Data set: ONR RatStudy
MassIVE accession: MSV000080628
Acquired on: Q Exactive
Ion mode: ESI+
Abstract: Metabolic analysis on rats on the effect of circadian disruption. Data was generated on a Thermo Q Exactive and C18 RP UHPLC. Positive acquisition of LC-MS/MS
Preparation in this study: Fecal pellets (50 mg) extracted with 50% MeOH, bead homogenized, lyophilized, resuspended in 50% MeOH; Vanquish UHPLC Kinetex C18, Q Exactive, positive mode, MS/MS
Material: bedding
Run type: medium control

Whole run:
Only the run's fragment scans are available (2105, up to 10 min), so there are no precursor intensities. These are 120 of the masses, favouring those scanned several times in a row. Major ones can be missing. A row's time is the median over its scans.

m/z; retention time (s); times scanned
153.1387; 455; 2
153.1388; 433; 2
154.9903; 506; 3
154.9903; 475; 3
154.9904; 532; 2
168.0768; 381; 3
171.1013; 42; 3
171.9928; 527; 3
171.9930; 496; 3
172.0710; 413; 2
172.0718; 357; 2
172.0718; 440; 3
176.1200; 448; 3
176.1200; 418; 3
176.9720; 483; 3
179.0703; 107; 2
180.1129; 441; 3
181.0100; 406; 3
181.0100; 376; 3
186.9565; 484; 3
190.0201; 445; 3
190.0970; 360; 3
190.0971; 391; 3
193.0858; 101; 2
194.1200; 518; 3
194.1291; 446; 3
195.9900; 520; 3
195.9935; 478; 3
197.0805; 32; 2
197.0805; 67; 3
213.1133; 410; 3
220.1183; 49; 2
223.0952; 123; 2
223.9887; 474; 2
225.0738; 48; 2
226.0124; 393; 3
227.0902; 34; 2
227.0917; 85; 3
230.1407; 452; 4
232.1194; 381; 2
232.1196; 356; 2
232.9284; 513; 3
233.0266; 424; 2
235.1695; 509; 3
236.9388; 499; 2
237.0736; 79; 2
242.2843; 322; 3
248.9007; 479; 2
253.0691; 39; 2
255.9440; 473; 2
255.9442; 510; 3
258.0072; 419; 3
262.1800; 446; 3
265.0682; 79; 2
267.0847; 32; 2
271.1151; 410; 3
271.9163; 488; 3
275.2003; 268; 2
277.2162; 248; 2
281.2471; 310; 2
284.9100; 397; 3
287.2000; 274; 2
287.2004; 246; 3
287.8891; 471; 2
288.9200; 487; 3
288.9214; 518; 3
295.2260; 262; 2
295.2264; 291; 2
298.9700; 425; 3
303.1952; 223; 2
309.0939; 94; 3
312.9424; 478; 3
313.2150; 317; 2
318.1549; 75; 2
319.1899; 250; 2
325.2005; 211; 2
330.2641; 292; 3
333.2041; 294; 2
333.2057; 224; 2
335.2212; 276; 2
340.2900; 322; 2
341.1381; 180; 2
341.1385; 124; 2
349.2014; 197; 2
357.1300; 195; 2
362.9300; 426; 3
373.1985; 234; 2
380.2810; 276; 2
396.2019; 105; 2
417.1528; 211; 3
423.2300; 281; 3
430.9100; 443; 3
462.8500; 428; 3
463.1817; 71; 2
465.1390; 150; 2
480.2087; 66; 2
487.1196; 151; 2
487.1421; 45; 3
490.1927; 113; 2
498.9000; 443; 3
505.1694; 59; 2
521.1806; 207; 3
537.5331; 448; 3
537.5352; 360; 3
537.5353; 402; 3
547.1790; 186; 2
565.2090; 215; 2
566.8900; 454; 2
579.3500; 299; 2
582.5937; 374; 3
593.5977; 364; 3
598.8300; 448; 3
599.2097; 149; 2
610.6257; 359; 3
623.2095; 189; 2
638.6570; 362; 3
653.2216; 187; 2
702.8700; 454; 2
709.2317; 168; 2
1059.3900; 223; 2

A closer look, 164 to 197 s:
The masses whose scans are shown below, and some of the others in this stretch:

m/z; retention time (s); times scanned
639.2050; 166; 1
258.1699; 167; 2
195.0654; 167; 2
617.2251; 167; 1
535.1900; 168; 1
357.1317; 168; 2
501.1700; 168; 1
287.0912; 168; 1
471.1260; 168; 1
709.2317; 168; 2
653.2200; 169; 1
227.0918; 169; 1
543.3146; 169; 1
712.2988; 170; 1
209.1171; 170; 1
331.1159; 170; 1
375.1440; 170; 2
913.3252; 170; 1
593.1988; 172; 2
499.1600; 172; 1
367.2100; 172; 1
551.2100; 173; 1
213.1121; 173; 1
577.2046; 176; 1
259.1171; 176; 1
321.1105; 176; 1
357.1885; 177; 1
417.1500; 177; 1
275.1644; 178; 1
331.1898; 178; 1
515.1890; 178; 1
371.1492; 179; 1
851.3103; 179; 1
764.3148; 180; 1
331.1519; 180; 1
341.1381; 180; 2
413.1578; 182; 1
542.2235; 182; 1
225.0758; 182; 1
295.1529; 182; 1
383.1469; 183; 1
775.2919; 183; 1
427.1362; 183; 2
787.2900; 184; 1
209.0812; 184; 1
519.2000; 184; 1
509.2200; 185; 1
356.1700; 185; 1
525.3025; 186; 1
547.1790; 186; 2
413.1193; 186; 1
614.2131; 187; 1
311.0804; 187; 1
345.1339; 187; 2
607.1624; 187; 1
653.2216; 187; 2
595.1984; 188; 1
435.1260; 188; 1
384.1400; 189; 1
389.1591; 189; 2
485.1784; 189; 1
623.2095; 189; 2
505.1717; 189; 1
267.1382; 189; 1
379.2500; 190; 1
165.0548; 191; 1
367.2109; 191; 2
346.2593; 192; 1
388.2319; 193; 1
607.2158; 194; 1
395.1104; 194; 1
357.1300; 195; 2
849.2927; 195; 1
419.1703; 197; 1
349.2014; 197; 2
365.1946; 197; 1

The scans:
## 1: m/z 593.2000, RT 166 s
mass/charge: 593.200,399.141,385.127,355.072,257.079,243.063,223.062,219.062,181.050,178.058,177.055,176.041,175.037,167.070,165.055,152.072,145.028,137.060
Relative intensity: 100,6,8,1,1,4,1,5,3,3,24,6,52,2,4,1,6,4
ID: Ion C30H34NaO11+, likely [M+Na]+ of C30H34O11; structure open. A better scan would help confirm this. Confidence 0.77.
Peaks:
- 593.200 = precursor
- 399.141 = C20H24NaO7+
- 243.063 = C12H12NaO4+
- 219.062 = C10H12NaO4+
- 181.050 = C9H9O4+
- 177.055 = C10H9O3+
- 175.037 = C8H8NaO3+
- 167.070 = C9H11O3+
- 165.055 = C9H9O3+
- 145.028 = C9H5O2+
- 137.060 = C8H9O2+

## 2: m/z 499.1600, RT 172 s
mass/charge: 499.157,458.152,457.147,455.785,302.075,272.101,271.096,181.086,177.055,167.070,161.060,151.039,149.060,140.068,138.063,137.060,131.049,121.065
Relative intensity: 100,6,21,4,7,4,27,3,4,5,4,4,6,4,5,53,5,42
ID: Ion C24H28NaO10+, likely [M+Na]+ of C24H28O10; structure open. Confidence 0.86.
Peaks:
- 499.157 = precursor
- 457.147 = C22H26NaO9+
- 302.075 = C14H15NaO6+•
- 181.086 = C10H13O3+
- 177.055 = C10H9O3+
- 167.070 = C9H11O3+
- 161.060 = C10H9O2+
- 151.039 = C8H7O3+
- 149.060 = C9H9O2+
- 137.060 = C8H9O2+
- 131.049 = C9H7O+
- 121.065 = C8H9O+

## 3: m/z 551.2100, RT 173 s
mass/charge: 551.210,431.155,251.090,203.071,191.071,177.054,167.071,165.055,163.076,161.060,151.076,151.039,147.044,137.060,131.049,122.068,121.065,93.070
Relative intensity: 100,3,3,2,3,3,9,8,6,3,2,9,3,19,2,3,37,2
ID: Candidate ion formulas, none certain: C27H35O12+, score 0.18.

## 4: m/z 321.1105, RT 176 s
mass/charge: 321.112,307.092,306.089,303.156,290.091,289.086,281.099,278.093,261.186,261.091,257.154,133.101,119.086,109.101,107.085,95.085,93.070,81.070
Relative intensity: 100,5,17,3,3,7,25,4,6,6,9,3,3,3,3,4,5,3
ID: Ion C13H17N6O2S+, likely [M+H]+ of C13H16N6O2S; structure open. A better scan would help confirm this. Confidence 0.74.
Chance of each structure for C13H16N6O2S [M+H]+:
- Cc1cc(C)nc(NC(N)=NS(=O)(=O)c2ccc(N)cc2)n1 (in silico), p=16%
- other, p=84%
Peaks:
- 321.112 = precursor
- 306.089 = C12H14N6O2S+•
- 289.086 = C12H13N6OS+
- 261.091 = C11H13N6S+
- 119.086 = C9H11+
- 109.101 = C8H13+
- 107.085 = C8H11+
- 95.085 = C7H11+
- 93.070 = C7H9+
- 81.070 = C6H9+

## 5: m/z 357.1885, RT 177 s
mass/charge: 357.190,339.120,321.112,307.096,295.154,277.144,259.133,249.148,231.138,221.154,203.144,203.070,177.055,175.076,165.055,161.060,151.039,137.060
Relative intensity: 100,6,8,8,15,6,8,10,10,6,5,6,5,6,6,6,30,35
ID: Candidate ion formulas, none certain: C16H30NaO7+, score 0.10; C18H29O7+, score 0.09.

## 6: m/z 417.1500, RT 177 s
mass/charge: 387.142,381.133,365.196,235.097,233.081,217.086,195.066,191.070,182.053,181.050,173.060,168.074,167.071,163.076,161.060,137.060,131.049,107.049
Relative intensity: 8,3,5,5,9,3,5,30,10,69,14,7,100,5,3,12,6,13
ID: Candidate ion formulas, none certain: C17H25N2O10+, score 0.39.

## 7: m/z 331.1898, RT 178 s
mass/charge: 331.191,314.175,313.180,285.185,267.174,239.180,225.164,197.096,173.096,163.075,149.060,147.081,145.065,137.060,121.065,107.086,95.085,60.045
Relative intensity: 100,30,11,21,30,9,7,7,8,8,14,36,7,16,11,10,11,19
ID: The ion is C20H27O4+. Confidence 0.99.
Chance of each structure for C20H26O4 [M+H]+:
- CC1(C(=O)O)CCCC2(C)C1CCC1(C=O)c3occc3CCC12, p=6%
- C=C1C(=O)C23CCC4C(C)(C(=O)O)CCCC4(C)C2=CCC1(O)C3, p=5%
- C=C1C(=O)C23CCC4C5(C)CCCC4(OC5=O)C2(C)CCC1(O)C3, p=3%
- other, p=86%
Peaks:
- 331.191 = precursor
- 313.180 = C20H25O3+
- 285.185 = C19H25O2+
- 267.174 = C19H23O+
- 239.180 = C18H23+
- 225.164 = C17H21+
- 197.096 = C14H13O+
- 173.096 = C12H13O+
- 163.075 = C10H11O2+
- 149.060 = C9H9O2+
- 147.081 = C10H11O+
- 145.065 = C10H9O+
- 137.060 = C8H9O2+
- 121.065 = C8H9O+
- 107.086 = C8H11+
- 95.085 = C7H11+

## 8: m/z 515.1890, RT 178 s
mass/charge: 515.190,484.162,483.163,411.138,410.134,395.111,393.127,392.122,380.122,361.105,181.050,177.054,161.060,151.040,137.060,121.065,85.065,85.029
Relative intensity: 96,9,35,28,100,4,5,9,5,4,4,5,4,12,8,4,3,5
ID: Best ion formula, uncertain: C25H32NaO10+. Confidence 0.57.
Peaks:
- 515.190 = precursor
- 483.163 = C24H28NaO9+
- 410.134 = C21H23NaO7+•
- 177.054 = C10H9O3+
- 151.040 = C8H7O3+
- 137.060 = C8H9O2+
- 121.065 = C8H9O+
- 85.029 = C4H5O2+

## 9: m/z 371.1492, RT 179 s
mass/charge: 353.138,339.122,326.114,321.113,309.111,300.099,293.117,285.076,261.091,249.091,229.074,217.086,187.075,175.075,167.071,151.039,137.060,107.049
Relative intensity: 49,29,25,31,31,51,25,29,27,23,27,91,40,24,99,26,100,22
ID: The ion is C21H23O6+. Confidence 1.00.
Peaks:
- 353.138 = C21H21O5+
- 339.122 = C20H19O5+
- 326.114 = C19H18O5+•
- 321.113 = C20H17O4+
- 309.111 = C19H17O4+
- 300.099 = C17H16O5+•
- 293.117 = C19H17O3+
- 285.076 = C16H13O5+
- 261.091 = C18H13O2+
- 249.091 = C17H13O2+
- 217.086 = C13H13O3+
- 187.075 = C12H11O2+
- 175.075 = C11H11O2+
- 167.071 = C9H11O3+
- 151.039 = C8H7O3+
- 137.060 = C8H9O2+
- 107.049 = C7H7O+

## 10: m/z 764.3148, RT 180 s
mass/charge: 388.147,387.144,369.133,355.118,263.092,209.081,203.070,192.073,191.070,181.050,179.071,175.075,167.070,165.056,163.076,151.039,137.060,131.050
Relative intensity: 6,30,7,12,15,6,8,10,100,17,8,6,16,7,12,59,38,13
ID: Tentatively COc1cc(C2OC(c3cc(OC)c(OC(CO)C(O)c4ccc(OC5OC(CO)C(O)C(O)C5O)c(OC)c4)c(OC)c3)C3COCC23)ccc1O or a related isomer (C37H46O16, [M+NH4]+). Confidence 0.52. Class: Lignan glycosides.
Peaks:
- 387.144 = C21H23O7+
- 369.133 = C21H21O6+
- 355.118 = C20H19O6+
- 263.092 = C14H15O5+
- 209.081 = C11H13O4+
- 203.070 = C12H11O3+
- 191.070 = C11H11O3+
- 181.050 = C9H9O4+
- 179.071 = C10H11O3+
- 175.075 = C11H11O2+
- 167.070 = C9H11O3+
- 165.056 = C9H9O3+
- 163.076 = C10H11O2+
- 151.039 = C8H7O3+
- 137.060 = C8H9O2+
- 131.050 = C9H7O+

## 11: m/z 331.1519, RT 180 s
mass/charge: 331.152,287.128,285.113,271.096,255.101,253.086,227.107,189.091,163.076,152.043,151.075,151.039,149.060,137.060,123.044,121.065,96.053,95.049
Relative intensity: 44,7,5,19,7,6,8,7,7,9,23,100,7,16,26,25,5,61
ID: Ion C19H23O5+, likely [M+H]+ of C19H22O5; structure open. Confidence 0.72.
Peaks:
- 331.152 = precursor
- 287.128 = C17H19O4+
- 285.113 = C17H17O4+
- 271.096 = C16H15O4+
- 255.101 = C16H15O3+
- 253.086 = C16H13O3+
- 227.107 = C15H15O2+
- 189.091 = C12H13O2+
- 163.076 = C10H11O2+
- 151.075 = C9H11O2+
- 151.039 = C8H7O3+
- 149.060 = C9H9O2+
- 137.060 = C8H9O2+
- 123.044 = C7H7O2+
- 121.065 = C8H9O+
- 95.049 = C6H7O+

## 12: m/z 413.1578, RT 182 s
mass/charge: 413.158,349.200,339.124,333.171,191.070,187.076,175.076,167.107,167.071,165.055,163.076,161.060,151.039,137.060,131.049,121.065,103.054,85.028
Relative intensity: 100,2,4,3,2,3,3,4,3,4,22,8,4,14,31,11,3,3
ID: Fragments with one fitting formula: 103.054 C8H7+, 85.028 C4H5O2+. Candidate ion formulas, none certain: C23H25O7+, score 0.45.

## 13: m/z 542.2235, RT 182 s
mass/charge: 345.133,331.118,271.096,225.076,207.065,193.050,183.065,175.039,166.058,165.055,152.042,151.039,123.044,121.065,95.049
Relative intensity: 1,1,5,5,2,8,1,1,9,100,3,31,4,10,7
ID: Tentatively Ligstroside, CC=C1C(OC2OC(CO)C(O)C(O)C2O)OC=C(C(=O)OC)C1CC(=O)OCCc1ccc(O)cc1 or a related isomer (C25H32O12, [M+NH4]+). Confidence 0.52. Class: Prenol lipids.
Chance of each structure for C25H32O12 [M+NH4]+:
- Ligstroside, CC=C1C(OC2OC(CO)C(O)C(O)C2O)OC=C(C(=O)OC)C1CC(=O)OCCc1ccc(O)cc1, p=24%
- CC=C1C(OC2OC(CO)C(O)C(O)C2O)OC=C(C(=O)OC)C1CC(=O)Oc1ccc(CCO)cc1, p=9%
- other, p=67%
Peaks:
- 271.096 = C16H15O4+
- 225.076 = C11H13O5+
- 193.050 = C10H9O4+
- 165.055 = C9H9O3+
- 151.039 = C8H7O3+
- 123.044 = C7H7O2+
- 121.065 = C8H9O+
- 95.049 = C6H7O+

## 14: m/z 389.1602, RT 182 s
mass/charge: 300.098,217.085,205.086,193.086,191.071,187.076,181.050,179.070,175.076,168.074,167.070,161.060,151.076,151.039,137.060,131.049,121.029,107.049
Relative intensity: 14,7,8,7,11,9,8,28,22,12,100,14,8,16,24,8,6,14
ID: Ion C21H25O7+, likely [M+H]+ of C21H24O7; structure open. Confidence 0.78.
Chance of each structure for C21H24O7 [M+H]+:
- Simulanol, COc1cc(C2Oc3c(OC)cc(C=CCO)cc3C2CO)cc(OC)c1O, p=17%
- Medioresil, COc1cc(C2OCC3C(c4cc(OC)c(O)c(OC)c4)OCC23)ccc1O, p=5%
- other, p=78%
Peaks:
- 300.098 = C17H16O5+•
- 217.085 = C13H13O3+
- 205.086 = C12H13O3+
- 193.086 = C11H13O3+
- 191.071 = C11H11O3+
- 187.076 = C12H11O2+
- 181.050 = C9H9O4+
- 179.070 = C10H11O3+
- 175.076 = C11H11O2+
- 167.070 = C9H11O3+
- 161.060 = C10H9O2+
- 151.076 = C9H11O2+
- 151.039 = C8H7O3+
- 137.060 = C8H9O2+
- 131.049 = C9H7O+
- 121.029 = C7H5O2+
- 107.049 = C7H7O+

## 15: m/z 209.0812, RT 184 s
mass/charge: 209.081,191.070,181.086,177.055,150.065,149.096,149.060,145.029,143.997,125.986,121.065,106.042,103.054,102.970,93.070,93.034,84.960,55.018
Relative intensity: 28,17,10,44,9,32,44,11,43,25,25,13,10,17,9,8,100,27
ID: Ion C11H13O4+, likely [M+H]+ of C11H12O4; structure open. A better scan would help confirm this. Confidence 0.79.
Chance of each structure for C11H12O4 [M+H]+:
- Sinapaldehyde, COc1cc(C=CC=O)cc(OC)c1O, p=15%
- other, p=85%
Peaks:
- 209.081 = precursor
- 191.070 = C11H11O3+
- 181.086 = C10H13O3+
- 177.055 = C10H9O3+
- 149.060 = C9H9O2+
- 145.029 = C9H5O2+
- 121.065 = C8H9O+
- 106.042 = C7H6O+•
- 103.054 = C8H7+
- 93.070 = C7H9+
- 93.034 = C6H5O+
- 55.018 = C3H3O+

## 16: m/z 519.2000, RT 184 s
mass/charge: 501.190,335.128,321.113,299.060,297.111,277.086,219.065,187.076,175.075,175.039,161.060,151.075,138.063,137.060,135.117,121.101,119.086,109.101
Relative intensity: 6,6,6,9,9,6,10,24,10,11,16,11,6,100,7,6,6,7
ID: Fragments with one fitting formula: 135.117 C10H15+, 121.101 C9H13+, 119.086 C9H11+, 109.101 C8H13+. Candidate ion formulas, none certain: C22H35N2O10S+, score 0.10.

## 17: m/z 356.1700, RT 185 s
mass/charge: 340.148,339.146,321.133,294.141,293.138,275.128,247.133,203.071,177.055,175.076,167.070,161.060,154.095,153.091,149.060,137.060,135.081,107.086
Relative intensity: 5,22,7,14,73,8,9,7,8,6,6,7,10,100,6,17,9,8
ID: Ion C17H26NO7+, likely [M+NH4]+ of C17H22O7; structure open. Confidence 0.96.
Peaks:
- 339.146 = C17H23O7+
- 321.133 = C17H21O6+
- 293.138 = C16H21O5+
- 275.128 = C16H19O4+
- 247.133 = C15H19O3+
- 177.055 = C10H9O3+
- 175.076 = C11H11O2+
- 167.070 = C9H11O3+
- 161.060 = C10H9O2+
- 153.091 = C9H13O2+
- 149.060 = C9H9O2+
- 137.060 = C8H9O2+
- 135.081 = C9H11O+
- 107.086 = C8H11+

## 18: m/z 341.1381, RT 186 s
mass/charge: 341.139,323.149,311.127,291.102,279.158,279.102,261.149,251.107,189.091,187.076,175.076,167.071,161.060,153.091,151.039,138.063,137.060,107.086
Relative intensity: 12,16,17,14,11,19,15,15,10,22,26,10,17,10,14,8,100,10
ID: The ion is C20H21O5+. Confidence 1.00.
Chance of each structure:
- Dehydrodiconiferyl alcohol, COc1cc(C2Oc3c(OC)cc(C=CCO)cc3C2CO)ccc1O as [M+H-H2O]+, p=6%
- COc1cc(C(O)C(CO)Oc2ccc(C=CCO)cc2OC)ccc1O as [M+H-2H2O]+, p=4%
- other, p=90%
Peaks:
- 341.139 = precursor
- 311.127 = C19H19O4+
- 291.102 = C19H15O3+
- 279.102 = C18H15O3+
- 251.107 = C17H15O2+
- 189.091 = C12H13O2+
- 187.076 = C12H11O2+
- 175.076 = C11H11O2+
- 167.071 = C9H11O3+
- 161.060 = C10H9O2+
- 153.091 = C9H13O2+
- 151.039 = C8H7O3+
- 137.060 = C8H9O2+
- 107.086 = C8H11+

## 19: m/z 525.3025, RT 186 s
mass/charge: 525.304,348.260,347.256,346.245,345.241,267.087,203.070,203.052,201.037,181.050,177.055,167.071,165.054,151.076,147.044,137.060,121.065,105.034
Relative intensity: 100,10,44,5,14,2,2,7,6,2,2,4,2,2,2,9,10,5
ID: Ion C26H46NaO9+, likely [M+Na]+ of C26H46O9; structure open. Confidence 0.97.
Peaks:
- 525.304 = precursor
- 347.256 = C20H36NaO3+
- 345.241 = C20H34NaO3+
- 267.087 = C13H15O6+
- 203.052 = C6H12NaO6+
- 201.037 = C6H10NaO6+
- 177.055 = C10H9O3+
- 167.071 = C9H11O3+
- 165.054 = C9H9O3+
- 151.076 = C9H11O2+
- 147.044 = C9H7O2+
- 137.060 = C8H9O2+
- 121.065 = C8H9O+
- 105.034 = C7H5O+

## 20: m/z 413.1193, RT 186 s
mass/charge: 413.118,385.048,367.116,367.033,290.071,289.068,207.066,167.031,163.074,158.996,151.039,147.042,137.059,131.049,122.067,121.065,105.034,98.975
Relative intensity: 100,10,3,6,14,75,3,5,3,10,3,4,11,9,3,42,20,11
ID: The ion is C20H22NaO8+. Confidence 0.99.
Chance of each structure for C20H22O8 [M+Na]+:
- populin, O=C(OCC1OC(Oc2ccccc2CO)C(O)C(O)C1O)c1ccccc1, p=10%
- other, p=90%
Peaks:
- 413.118 = precursor
- 367.116 = C19H20NaO6+
- 289.068 = C13H14NaO6+
- 167.031 = C6H8NaO4+
- 147.042 = C7H8NaO2+
- 137.059 = C8H9O2+
- 131.049 = C9H7O+
- 121.065 = C8H9O+
- 105.034 = C7H5O+

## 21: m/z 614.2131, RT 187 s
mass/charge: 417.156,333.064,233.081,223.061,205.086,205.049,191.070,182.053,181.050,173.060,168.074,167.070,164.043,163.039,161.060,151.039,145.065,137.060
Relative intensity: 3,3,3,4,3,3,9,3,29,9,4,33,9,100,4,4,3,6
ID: Ion C27H36NO15+, likely [M+NH4]+ of C27H32O15; structure open. Confidence 0.78.
Peaks:
- 223.061 = C11H11O5+
- 191.070 = C11H11O3+
- 181.050 = C9H9O4+
- 173.060 = C11H9O2+
- 167.070 = C9H11O3+
- 163.039 = C9H7O3+
- 151.039 = C8H7O3+
- 137.060 = C8H9O2+

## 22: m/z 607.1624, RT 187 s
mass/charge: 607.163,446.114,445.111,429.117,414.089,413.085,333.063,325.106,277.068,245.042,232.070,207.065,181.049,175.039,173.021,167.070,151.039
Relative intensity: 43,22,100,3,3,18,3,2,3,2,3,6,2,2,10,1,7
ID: Ion C26H32NaO15+, likely [M+Na]+ of C26H32O15; structure open. Confidence 1.00.
Chance of each structure for C26H32O15 [M+Na]+:
- COC(=O)C1=COC(OC2OC(CO)C(O)C(O)C2O)C2C(CO)C(O)C(OC(=O)C=Cc3ccc(O)c(O)c3)C12, p=6%
- COC(=O)C1=COC(OC2OC(OC)C(O)C(O)C2O)C2C(CO)C(O)C(OC(=O)C=Cc3ccc(O)c(O)c3)C12, p=5%
- other, p=89%
Peaks:
- 607.163 = precursor
- 445.111 = C20H22NaO10+
- 413.085 = C19H18NaO9+
- 207.065 = C11H11O4+
- 173.021 = C8H6NaO3+
- 151.039 = C8H7O3+

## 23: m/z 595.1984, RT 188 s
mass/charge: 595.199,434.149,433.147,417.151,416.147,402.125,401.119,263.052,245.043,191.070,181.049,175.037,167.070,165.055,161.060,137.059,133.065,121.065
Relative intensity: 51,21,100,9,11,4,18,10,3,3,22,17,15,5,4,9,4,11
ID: Ion C26H36NaO14+, likely [M+Na]+ of C26H36O14; structure open. Confidence 0.97.
Peaks:
- 595.199 = precursor
- 433.147 = C20H26NaO9+
- 417.151 = C20H26NaO8+
- 401.119 = C19H22NaO8+
- 263.052 = C11H12NaO6+
- 181.049 = C9H9O4+
- 175.037 = C8H8NaO3+
- 167.070 = C9H11O3+
- 165.055 = C9H9O3+
- 137.059 = C8H9O2+
- 133.065 = C9H9O+
- 121.065 = C8H9O+

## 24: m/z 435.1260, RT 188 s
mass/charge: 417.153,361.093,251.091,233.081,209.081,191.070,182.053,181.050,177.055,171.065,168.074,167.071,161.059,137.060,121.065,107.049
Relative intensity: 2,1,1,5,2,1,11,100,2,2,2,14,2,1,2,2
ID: Candidate ion formulas, none certain: C16H23N2O12+, score 0.09.

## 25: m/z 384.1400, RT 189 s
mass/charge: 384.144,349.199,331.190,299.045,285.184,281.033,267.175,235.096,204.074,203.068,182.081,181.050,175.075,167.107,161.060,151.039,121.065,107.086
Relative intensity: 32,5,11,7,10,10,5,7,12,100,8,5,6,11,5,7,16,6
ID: Fragments with one fitting formula: 107.086 C8H11+. Candidate ion formulas, none certain: C16H22N3O8+, score 0.11.

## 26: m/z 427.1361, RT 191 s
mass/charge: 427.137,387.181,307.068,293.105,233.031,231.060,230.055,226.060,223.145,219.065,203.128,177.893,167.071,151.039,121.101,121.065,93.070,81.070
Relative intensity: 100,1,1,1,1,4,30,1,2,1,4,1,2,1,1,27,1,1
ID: Ion C21H24NaO8+, likely [M+Na]+ of C21H24O8; structure open. Confidence 0.94.
Peaks:
- 427.137 = precursor
- 230.055 = C11H11NaO4+•
- 203.128 = C10H19O4+
- 167.071 = C9H11O3+
- 151.039 = C8H7O3+
- 121.065 = C8H9O+
- 93.070 = C7H9+
- 81.070 = C6H9+

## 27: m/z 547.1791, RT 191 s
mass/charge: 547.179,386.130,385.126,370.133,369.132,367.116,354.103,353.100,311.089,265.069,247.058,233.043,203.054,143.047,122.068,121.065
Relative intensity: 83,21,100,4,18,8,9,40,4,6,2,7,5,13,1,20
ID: Elutes with scan 13, and together they fit one molecule, C25H32O12, as [M+NH4]+ there and [M+Na]+ here. So this ion is probably C25H32NaO12+.
Peaks:
- 547.179 = precursor
- 385.126 = C19H22NaO7+
- 367.116 = C19H20NaO6+
- 353.100 = C18H18NaO6+
- 265.069 = C11H14NaO6+
- 233.043 = C10H10NaO5+
- 143.047 = C8H8NaO+
- 121.065 = C8H9O+

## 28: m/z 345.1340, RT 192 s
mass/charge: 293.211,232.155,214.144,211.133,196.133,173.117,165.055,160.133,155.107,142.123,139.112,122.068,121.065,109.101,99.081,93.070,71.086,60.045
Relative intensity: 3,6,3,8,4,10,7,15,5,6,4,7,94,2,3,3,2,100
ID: Best ion formula, uncertain: C19H21O6+. Much of the strong signal is not assigned to this ion.

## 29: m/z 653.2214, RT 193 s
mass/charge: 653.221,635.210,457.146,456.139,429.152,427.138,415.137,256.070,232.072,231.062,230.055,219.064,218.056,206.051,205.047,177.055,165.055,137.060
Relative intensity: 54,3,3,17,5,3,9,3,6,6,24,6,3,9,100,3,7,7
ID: Ion C32H38NaO13+, likely [M+Na]+ of C32H38O13; structure open. Confidence 0.95. Class: Furanoid lignans.
Peaks:
- 653.221 = precursor
- 456.139 = C22H25NaO9+•
- 429.152 = C21H26NaO8+
- 231.062 = C11H12NaO4+
- 230.055 = C11H11NaO4+•
- 205.047 = C9H10NaO4+
- 165.055 = C9H9O3+
- 137.060 = C8H9O2+

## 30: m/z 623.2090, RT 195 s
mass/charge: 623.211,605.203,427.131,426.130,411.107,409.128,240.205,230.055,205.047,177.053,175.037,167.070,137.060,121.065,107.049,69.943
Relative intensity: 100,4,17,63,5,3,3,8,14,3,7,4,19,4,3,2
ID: Ion C31H36NaO12+, likely [M+Na]+ of C31H36O12; structure open. Confidence 0.99.
Peaks:
- 623.211 = precursor
- 605.203 = C31H34NaO11+
- 230.055 = C11H11NaO4+•
- 205.047 = C9H10NaO4+
- 177.053 = C8H10NaO3+
- 175.037 = C8H8NaO3+
- 167.070 = C9H11O3+
- 137.060 = C8H9O2+
- 121.065 = C8H9O+
- 107.049 = C7H7O+

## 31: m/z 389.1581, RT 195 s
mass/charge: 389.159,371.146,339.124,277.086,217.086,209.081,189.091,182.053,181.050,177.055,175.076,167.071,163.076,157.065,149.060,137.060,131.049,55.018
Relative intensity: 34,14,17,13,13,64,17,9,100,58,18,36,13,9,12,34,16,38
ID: Ion C21H25O7+, likely [M+H]+ of C21H24O7; structure open. Confidence 0.73. Class: Furanoid lignans.
Chance of each structure for C21H24O7 [M+H]+:
- Medioresil, COc1cc(C2OCC3C(c4cc(OC)c(O)c(OC)c4)OCC23)ccc1O, p=12%
- COc1cc(CC2COCC2C(=O)c2cc(OC)c(O)c(OC)c2)ccc1O (in silico), p=11%
- other, p=77%
Peaks:
- 389.159 = precursor
- 339.124 = C20H19O5+
- 277.086 = C18H13O3+
- 217.086 = C13H13O3+
- 209.081 = C11H13O4+
- 189.091 = C12H13O2+
- 181.050 = C9H9O4+
- 177.055 = C10H9O3+
- 175.076 = C11H11O2+
- 167.071 = C9H11O3+
- 163.076 = C10H11O2+
- 157.065 = C11H9O+
- 149.060 = C9H9O2+
- 137.060 = C8H9O2+
- 131.049 = C9H7O+
- 55.018 = C3H3O+

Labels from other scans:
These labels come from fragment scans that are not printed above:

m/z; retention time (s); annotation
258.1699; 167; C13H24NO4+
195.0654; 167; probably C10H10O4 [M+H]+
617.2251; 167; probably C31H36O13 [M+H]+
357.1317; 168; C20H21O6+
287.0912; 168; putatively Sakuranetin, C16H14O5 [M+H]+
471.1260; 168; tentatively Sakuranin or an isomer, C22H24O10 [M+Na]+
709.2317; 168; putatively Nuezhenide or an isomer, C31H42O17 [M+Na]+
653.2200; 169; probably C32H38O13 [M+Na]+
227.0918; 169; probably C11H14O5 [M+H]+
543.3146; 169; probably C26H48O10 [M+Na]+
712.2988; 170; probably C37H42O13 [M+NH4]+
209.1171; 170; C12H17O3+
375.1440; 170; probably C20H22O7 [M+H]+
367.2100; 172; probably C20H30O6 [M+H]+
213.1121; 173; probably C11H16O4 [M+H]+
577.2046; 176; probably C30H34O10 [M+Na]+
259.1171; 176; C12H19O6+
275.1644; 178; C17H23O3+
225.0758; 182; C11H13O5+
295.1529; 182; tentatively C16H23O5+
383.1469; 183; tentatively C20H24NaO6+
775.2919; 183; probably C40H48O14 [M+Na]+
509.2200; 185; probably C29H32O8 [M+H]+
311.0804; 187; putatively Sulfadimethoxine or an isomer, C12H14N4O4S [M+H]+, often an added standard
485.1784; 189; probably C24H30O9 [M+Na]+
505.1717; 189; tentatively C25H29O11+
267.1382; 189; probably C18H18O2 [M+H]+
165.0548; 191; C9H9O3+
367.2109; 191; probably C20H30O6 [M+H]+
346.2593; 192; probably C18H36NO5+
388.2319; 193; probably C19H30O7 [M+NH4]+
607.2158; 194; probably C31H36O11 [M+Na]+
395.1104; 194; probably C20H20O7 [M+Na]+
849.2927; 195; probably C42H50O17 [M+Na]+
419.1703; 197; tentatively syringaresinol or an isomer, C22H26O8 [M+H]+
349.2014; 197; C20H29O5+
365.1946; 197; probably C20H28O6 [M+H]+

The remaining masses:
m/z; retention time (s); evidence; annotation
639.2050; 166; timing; probably [M+Na]+ of the molecule that gives 617.2251 (C31H36O13)
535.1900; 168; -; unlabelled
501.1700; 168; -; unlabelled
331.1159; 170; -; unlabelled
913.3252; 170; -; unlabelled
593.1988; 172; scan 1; probably C30H34O11 [M+Na]+
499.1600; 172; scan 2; probably C24H28O10 [M+Na]+
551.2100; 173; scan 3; unlabelled
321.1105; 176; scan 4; probably C13H16N6O2S [M+H]+
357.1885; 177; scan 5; unlabelled
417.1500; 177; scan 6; unlabelled
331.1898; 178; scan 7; C20H27O4+
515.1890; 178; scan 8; tentatively C25H32NaO10+
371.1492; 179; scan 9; C21H23O6+
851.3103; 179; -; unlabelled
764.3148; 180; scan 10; tentatively COc1cc(C2OC(c3cc(OC)c(OC(CO)C(O)c4ccc(OC5OC(CO)C(O)C(O)C5O)c(OC)c4)c(OC)c3)C3COCC23)ccc1O or an isomer, C37H46O16 [M+NH4]+
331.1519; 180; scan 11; probably C19H22O5 [M+H]+
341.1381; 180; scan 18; C20H21O5+
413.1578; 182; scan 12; unlabelled
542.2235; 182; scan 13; tentatively Ligstroside or an isomer, C25H32O12 [M+NH4]+
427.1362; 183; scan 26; probably C21H24O8 [M+Na]+
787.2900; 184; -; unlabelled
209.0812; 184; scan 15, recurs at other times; probably C11H12O4 [M+H]+ (perhaps background, or a peak's tail)
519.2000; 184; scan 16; unlabelled
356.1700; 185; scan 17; probably C17H22O7 [M+NH4]+
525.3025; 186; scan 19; probably C26H46O9 [M+Na]+
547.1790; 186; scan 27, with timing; probably [M+Na]+ of the molecule that gives 542.2235 (tentatively Ligstroside or an isomer)
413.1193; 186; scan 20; C20H22NaO8+
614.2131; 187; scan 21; probably C27H32O15 [M+NH4]+
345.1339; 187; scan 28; tentatively C19H21O6+ (the spectrum may be mixed)
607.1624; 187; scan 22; probably C26H32O15 [M+Na]+
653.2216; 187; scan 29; probably C32H38O13 [M+Na]+
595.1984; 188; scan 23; probably C26H36O14 [M+Na]+
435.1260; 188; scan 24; unlabelled
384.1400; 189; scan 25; unlabelled
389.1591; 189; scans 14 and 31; probably C21H24O7 [M+H]+
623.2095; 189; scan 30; probably C31H36O12 [M+Na]+
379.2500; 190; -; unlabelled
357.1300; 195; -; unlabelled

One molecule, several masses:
- At 167 s, 2 masses probably come from one molecule, C31H36O13: 617.2251 [M+H]+ and 639.2050 [M+Na]+.
- At 182 s, 2 masses probably come from one molecule, tentatively Ligstroside or an isomer (C25H32O12): 542.2235 [M+NH4]+ and 547.1790 [M+Na]+.